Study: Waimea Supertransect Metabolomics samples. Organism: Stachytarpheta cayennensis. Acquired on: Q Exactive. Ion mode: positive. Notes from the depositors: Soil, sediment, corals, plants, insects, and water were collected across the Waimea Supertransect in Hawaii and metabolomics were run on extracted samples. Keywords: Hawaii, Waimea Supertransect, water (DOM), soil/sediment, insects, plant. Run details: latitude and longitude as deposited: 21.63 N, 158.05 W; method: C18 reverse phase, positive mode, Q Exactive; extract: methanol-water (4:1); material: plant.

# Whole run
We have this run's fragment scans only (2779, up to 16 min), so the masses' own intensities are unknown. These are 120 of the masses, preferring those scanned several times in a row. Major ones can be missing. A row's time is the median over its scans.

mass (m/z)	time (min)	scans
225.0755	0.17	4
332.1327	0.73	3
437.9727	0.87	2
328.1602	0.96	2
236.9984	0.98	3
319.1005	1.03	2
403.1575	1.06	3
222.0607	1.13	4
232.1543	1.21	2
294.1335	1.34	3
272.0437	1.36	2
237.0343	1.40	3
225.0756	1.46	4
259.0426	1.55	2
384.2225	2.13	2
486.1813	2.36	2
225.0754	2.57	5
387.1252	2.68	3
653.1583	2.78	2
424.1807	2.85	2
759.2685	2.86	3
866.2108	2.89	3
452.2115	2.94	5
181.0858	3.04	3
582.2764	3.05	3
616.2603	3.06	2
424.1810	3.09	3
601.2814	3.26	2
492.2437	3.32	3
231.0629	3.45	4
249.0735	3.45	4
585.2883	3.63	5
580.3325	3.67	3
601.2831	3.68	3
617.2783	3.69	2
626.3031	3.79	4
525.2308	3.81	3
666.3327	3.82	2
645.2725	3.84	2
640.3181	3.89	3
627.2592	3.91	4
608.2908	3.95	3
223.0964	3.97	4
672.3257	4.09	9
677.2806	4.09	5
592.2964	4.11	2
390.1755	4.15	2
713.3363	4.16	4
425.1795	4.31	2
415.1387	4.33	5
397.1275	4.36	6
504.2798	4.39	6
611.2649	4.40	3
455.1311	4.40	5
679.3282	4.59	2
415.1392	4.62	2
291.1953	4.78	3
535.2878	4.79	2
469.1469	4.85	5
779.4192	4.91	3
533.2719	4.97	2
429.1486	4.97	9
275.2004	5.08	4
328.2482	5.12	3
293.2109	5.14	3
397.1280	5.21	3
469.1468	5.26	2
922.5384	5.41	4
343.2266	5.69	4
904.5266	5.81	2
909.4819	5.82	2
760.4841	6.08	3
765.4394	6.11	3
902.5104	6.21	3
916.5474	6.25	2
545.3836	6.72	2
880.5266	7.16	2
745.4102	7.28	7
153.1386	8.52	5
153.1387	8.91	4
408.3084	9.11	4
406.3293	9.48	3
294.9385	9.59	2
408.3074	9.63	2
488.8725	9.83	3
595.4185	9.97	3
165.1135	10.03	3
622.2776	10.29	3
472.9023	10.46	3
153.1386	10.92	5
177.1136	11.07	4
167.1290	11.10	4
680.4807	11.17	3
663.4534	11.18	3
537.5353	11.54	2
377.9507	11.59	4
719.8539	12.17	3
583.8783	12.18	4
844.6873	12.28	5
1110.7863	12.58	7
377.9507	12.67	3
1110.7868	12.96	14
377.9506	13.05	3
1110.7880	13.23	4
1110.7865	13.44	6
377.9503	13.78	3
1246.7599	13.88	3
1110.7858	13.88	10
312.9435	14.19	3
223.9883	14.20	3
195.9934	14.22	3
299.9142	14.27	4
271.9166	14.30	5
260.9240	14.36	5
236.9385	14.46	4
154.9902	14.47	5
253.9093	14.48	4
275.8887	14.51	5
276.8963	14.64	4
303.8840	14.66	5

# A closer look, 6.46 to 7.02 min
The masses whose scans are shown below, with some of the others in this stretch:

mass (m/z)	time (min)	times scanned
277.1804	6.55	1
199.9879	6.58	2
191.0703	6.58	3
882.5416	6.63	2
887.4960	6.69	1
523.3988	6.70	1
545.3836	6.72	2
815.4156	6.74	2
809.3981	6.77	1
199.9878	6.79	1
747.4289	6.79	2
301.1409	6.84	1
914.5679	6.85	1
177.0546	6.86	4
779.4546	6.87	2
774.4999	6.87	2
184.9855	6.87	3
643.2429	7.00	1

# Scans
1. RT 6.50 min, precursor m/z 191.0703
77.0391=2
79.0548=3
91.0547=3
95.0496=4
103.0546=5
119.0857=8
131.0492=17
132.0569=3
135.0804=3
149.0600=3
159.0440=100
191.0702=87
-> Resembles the [M+H-H2O]+ spectrum of Sinapyl alcohol (COc1cc(C=CCO)cc(OC)c1O, m/z 193.0859); the precursor differs by -H2. 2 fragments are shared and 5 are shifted. Ion formula C11H11O3+. The formula is firmer than the structure.
Annotated peaks:
m/z 77.0391 C6H5+ loss of C5H6O3
m/z 79.0548 C6H7+ loss of C5H4O3
m/z 91.0547 C7H7+ loss of C4H4O3
m/z 95.0496 C6H7O+ loss of C5H4O2
m/z 103.0546 C8H7+ loss of C3H4O3
m/z 119.0857 C9H11+ loss of C2O3
m/z 131.0492 C9H7O+ loss of C2H4O2
m/z 135.0804 C9H11O+ loss of C2O2
m/z 149.0600 C9H9O2+ loss of C2H2O
m/z 159.0440 C10H7O2+ loss of CH4O
m/z 191.0702 C11H11O3+ precursor

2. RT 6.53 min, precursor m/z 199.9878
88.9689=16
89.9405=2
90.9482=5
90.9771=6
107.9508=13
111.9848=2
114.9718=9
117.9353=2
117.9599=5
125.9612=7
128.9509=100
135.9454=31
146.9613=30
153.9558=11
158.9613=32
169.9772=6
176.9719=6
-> Likely inorganic or metal-containing ion. (p = 0.80)

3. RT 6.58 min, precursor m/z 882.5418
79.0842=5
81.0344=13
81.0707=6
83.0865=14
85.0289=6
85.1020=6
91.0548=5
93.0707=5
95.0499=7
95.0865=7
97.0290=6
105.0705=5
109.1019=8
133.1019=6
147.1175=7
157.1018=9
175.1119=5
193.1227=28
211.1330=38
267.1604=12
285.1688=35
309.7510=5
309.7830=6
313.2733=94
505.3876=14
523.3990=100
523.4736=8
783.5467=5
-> Ion C43H80NO17+, likely [M+NH4]+ of C43H76O17; structure open. (p = 0.80).
Annotated peaks:
m/z 81.0344 C5H5O+
m/z 81.0707 C6H9+
m/z 83.0865 C6H11+
m/z 85.0289 C4H5O2+
m/z 85.1020 C6H13+
m/z 91.0548 C7H7+
m/z 93.0707 C7H9+
m/z 95.0499 C6H7O+
m/z 95.0865 C7H11+
m/z 97.0290 C5H5O2+
m/z 105.0705 C8H9+
m/z 109.1019 C8H13+
m/z 133.1019 C10H13+
m/z 147.1175 C11H15+
m/z 157.1018 C12H13+
m/z 175.1119 C12H15O+
m/z 193.1227 C12H17O2+
m/z 211.1330 C12H19O3+
m/z 267.1604 C15H23O4+
m/z 313.2733 C19H37O3+
m/z 523.3990 C31H55O6+
m/z 523.4736 C33H63O4+
m/z 783.5467 C40H79O14+ loss of C3HNO3

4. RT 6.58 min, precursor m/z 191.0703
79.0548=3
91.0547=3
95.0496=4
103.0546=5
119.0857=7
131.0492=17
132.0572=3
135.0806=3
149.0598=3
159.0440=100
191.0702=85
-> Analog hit: Sinapyl alcohol | COc1cc(C=CCO)cc(OC)c1O | [M+H-H2O]+ | delta -2.0157 | -H2. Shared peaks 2, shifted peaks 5. That gives C11H11O3+. The formula is firmer than the structure.
Annotated peaks:
m/z 79.0548 C6H7+ loss of C5H4O3
m/z 91.0547 C7H7+ loss of C4H4O3
m/z 95.0496 C6H7O+ loss of C5H4O2
m/z 103.0546 C8H7+ loss of C3H4O3
m/z 119.0857 C9H11+ loss of C2O3
m/z 131.0492 C9H7O+ loss of C2H4O2
m/z 135.0806 C9H11O+ loss of C2O2
m/z 149.0598 C9H9O2+ loss of C2H2O
m/z 159.0440 C10H7O2+ loss of CH4O
m/z 191.0702 C11H11O3+ precursor

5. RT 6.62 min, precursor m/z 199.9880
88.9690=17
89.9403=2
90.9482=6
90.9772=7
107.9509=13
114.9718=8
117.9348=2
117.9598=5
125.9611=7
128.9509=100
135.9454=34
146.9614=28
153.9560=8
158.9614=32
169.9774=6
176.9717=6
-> Likely inorganic or metal-containing ion. (p = 0.80)

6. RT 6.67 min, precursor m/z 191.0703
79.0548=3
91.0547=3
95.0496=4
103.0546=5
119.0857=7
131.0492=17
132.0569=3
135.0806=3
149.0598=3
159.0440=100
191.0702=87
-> Level 3: related to the [M+H-H2O]+ ion of Sinapyl alcohol, COc1cc(C=CCO)cc(OC)c1O, with -H2 (-2.0157 Da). 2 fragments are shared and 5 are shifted. That gives C11H11O3+. The scaffold is a hypothesis.
Annotated peaks:
m/z 79.0548 C6H7+ loss of C5H4O3
m/z 91.0547 C7H7+ loss of C4H4O3
m/z 95.0496 C6H7O+ loss of C5H4O2
m/z 103.0546 C8H7+ loss of C3H4O3
m/z 119.0857 C9H11+ loss of C2O3
m/z 131.0492 C9H7O+ loss of C2H4O2
m/z 135.0806 C9H11O+ loss of C2O2
m/z 149.0598 C9H9O2+ loss of C2H2O
m/z 159.0440 C10H7O2+ loss of CH4O
m/z 191.0702 C11H11O3+ precursor

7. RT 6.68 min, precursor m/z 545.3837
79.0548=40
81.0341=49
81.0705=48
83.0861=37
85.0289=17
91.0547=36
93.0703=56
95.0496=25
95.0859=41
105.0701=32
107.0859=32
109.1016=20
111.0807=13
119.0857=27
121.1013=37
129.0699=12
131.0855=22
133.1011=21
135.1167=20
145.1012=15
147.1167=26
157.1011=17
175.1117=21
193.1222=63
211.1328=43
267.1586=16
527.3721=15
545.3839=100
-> Ion formula C33H53O6+; adduct and structure open. (p = 0.94).
Annotated peaks:
m/z 79.0548 C6H7+
m/z 81.0341 C5H5O+
m/z 81.0705 C6H9+
m/z 83.0861 C6H11+
m/z 85.0289 C4H5O2+
m/z 91.0547 C7H7+
m/z 93.0703 C7H9+
m/z 95.0496 C6H7O+
m/z 95.0859 C7H11+
m/z 105.0701 C8H9+
m/z 107.0859 C8H11+
m/z 109.1016 C8H13+
m/z 111.0807 C7H11O+
m/z 119.0857 C9H11+
m/z 121.1013 C9H13+
m/z 129.0699 C10H9+
m/z 131.0855 C10H11+
m/z 133.1011 C10H13+
m/z 135.1167 C10H15+
m/z 145.1012 C11H13+
m/z 147.1167 C11H15+
m/z 157.1011 C12H13+
m/z 175.1117 C12H15O+
m/z 193.1222 C12H17O2+
m/z 211.1328 C12H19O3+
m/z 267.1586 C15H23O4+
m/z 545.3839 C33H53O6+ precursor

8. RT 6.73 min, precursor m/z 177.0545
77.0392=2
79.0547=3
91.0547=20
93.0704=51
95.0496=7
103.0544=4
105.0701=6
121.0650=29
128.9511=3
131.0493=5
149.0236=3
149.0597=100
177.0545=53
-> Ion formula C10H9O3+; adduct and structure open. (p = 1.00). Class: Benzofurans.
Annotated peaks:
m/z 91.0547 C7H7+ loss of C3H2O3
m/z 93.0704 C7H9+ loss of C3O3
m/z 95.0496 C6H7O+ loss of C4H2O2
m/z 103.0544 C8H7+ loss of C2H2O3
m/z 105.0701 C8H9+ loss of C2O3
m/z 121.0650 C8H9O+ loss of C2O2
m/z 131.0493 C9H7O+ loss of CH2O2
m/z 149.0597 C9H9O2+ loss of CO
m/z 177.0545 C10H9O3+ precursor

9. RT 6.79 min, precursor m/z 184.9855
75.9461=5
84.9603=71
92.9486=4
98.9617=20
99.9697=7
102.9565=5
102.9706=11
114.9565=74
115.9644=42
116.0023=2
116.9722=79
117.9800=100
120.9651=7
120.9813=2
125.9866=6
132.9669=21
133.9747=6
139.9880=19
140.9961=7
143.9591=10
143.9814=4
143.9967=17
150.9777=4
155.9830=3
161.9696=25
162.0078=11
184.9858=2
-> Likely inorganic or metal-containing ion. (p = 0.80)

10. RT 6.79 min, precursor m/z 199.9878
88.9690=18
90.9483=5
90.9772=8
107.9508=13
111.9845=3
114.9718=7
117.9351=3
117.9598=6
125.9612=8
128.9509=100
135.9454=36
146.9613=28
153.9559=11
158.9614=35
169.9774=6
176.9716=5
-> Likely inorganic or metal-containing ion. (p = 0.80)

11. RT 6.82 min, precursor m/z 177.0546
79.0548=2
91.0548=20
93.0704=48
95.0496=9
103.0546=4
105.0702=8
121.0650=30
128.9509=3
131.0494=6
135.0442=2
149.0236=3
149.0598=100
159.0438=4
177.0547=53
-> Ion formula C10H9O3+; adduct and structure open. (p = 1.00). Class: Benzofurans.
Annotated peaks:
m/z 91.0548 C7H7+ loss of C3H2O3
m/z 93.0704 C7H9+ loss of C3O3
m/z 95.0496 C6H7O+ loss of C4H2O2
m/z 103.0546 C8H7+ loss of C2H2O3
m/z 105.0702 C8H9+ loss of C2O3
m/z 121.0650 C8H9O+ loss of C2O2
m/z 131.0494 C9H7O+ loss of CH2O2
m/z 149.0598 C9H9O2+ loss of CO
m/z 159.0438 C10H7O2+ loss of H2O
m/z 177.0547 C10H9O3+ precursor

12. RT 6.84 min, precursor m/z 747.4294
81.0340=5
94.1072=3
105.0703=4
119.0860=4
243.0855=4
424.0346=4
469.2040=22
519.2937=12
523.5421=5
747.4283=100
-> Tentative composition C39H64NaO12+. A better scan would help confirm this. (p = 0.76).
Annotated peaks:
m/z 81.0340 C5H5O+
m/z 105.0703 C8H9+
m/z 119.0860 C9H11+
m/z 469.2040 C21H34NaO10+
m/z 519.2937 C27H44NaO8+
m/z 747.4283 C39H64NaO12+ precursor

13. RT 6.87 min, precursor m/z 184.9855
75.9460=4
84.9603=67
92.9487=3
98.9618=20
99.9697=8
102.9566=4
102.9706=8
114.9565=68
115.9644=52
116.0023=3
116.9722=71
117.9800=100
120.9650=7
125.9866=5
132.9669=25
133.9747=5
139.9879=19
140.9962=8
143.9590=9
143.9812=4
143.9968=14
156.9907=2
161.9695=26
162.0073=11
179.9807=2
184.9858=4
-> Likely inorganic or metal-containing ion. (p = 0.80)

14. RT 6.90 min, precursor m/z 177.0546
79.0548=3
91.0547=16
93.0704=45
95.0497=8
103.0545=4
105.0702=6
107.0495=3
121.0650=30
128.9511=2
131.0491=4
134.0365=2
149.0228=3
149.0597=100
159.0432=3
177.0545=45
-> Ion formula C10H9O3+; adduct and structure open. (p = 1.00). Class: Benzofurans.
Annotated peaks:
m/z 91.0547 C7H7+ loss of C3H2O3
m/z 93.0704 C7H9+ loss of C3O3
m/z 95.0497 C6H7O+ loss of C4H2O2
m/z 103.0545 C8H7+ loss of C2H2O3
m/z 105.0702 C8H9+ loss of C2O3
m/z 121.0650 C8H9O+ loss of C2O2
m/z 131.0491 C9H7O+ loss of CH2O2
m/z 149.0597 C9H9O2+ loss of CO
m/z 177.0545 C10H9O3+ precursor

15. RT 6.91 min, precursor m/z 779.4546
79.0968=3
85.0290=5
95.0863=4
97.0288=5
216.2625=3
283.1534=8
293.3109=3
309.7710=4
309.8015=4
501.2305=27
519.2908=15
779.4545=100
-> Fragments with one fitting formula: 97.0288 C5H5O2+, 85.0290 C4H5O2+. No formula scored well. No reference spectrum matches.

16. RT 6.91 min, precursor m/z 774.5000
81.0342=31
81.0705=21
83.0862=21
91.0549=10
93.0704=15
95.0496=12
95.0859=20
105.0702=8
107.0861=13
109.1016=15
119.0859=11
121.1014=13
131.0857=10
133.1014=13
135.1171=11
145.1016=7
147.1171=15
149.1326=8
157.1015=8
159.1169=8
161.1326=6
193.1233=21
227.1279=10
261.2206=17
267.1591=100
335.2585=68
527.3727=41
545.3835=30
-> Fragments with one fitting formula: 161.1326 C12H17+, 159.1169 C12H15+, 157.1015 C12H13+, 149.1326 C11H17+, 147.1171 C11H15+, 145.1016 C11H13+, 135.1171 C10H15+, 133.1014 C10H13+, 131.0857 C10H11+, 121.1014 C9H13+, 119.0859 C9H11+, 109.1016 C8H13+, 107.0861 C8H11+, 105.0702 C8H9+, 95.0859 C7H11+, 95.0496 C6H7O+, 93.0704 C7H9+, 91.0549 C7H7+, 83.0862 C6H11+, 81.0705 C6H9+. No formula scored well. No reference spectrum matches.

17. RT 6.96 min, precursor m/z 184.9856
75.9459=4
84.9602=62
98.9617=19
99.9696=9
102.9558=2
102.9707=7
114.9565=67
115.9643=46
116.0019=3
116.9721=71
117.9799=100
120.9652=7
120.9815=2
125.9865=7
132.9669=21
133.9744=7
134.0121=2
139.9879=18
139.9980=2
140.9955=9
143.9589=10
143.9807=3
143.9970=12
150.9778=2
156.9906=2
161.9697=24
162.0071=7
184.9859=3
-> Likely inorganic or metal-containing ion. (p = 0.80)

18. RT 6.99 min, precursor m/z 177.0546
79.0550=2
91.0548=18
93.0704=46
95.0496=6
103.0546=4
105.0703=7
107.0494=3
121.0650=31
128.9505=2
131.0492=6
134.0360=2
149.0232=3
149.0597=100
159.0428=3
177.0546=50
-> Ion formula C10H9O3+; adduct and structure open. (p = 1.00). Class: Benzofurans.
Annotated peaks:
m/z 91.0548 C7H7+ loss of C3H2O3
m/z 93.0704 C7H9+ loss of C3O3
m/z 95.0496 C6H7O+ loss of C4H2O2
m/z 105.0703 C8H9+ loss of C2O3
m/z 121.0650 C8H9O+ loss of C2O2
m/z 131.0492 C9H7O+ loss of CH2O2
m/z 149.0597 C9H9O2+ loss of CO
m/z 177.0546 C10H9O3+ precursor

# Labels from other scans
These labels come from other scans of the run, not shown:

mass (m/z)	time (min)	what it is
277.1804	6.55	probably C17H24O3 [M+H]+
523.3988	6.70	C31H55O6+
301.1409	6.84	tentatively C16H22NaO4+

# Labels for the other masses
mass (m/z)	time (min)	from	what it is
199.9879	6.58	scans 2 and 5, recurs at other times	probably an inorganic or metal-containing ion (perhaps background, or a peak's tail)
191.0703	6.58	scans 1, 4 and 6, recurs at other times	C11H11O3+ (perhaps background, or a peak's tail)
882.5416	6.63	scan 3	probably C43H76O17 [M+NH4]+
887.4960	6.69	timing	probably [M+Na]+ of the molecule that gives 882.5416 (C43H76O17)
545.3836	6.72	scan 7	C33H53O6+
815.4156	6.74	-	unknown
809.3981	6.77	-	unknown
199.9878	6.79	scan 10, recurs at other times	probably an inorganic or metal-containing ion (perhaps background, or a peak's tail)
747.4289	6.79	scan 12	tentatively C39H64NaO12+
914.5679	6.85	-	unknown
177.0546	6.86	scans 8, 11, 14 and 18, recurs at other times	C10H9O3+ (perhaps background, or a peak's tail)
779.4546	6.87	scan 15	unknown
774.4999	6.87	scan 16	unknown
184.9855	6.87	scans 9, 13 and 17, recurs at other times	probably an inorganic or metal-containing ion (perhaps background, or a peak's tail)
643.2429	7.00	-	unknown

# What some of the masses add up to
- At 6.63 min, 2 masses probably come from one molecule, C43H76O17: 882.5416 [M+NH4]+ and 887.4960 [M+Na]+.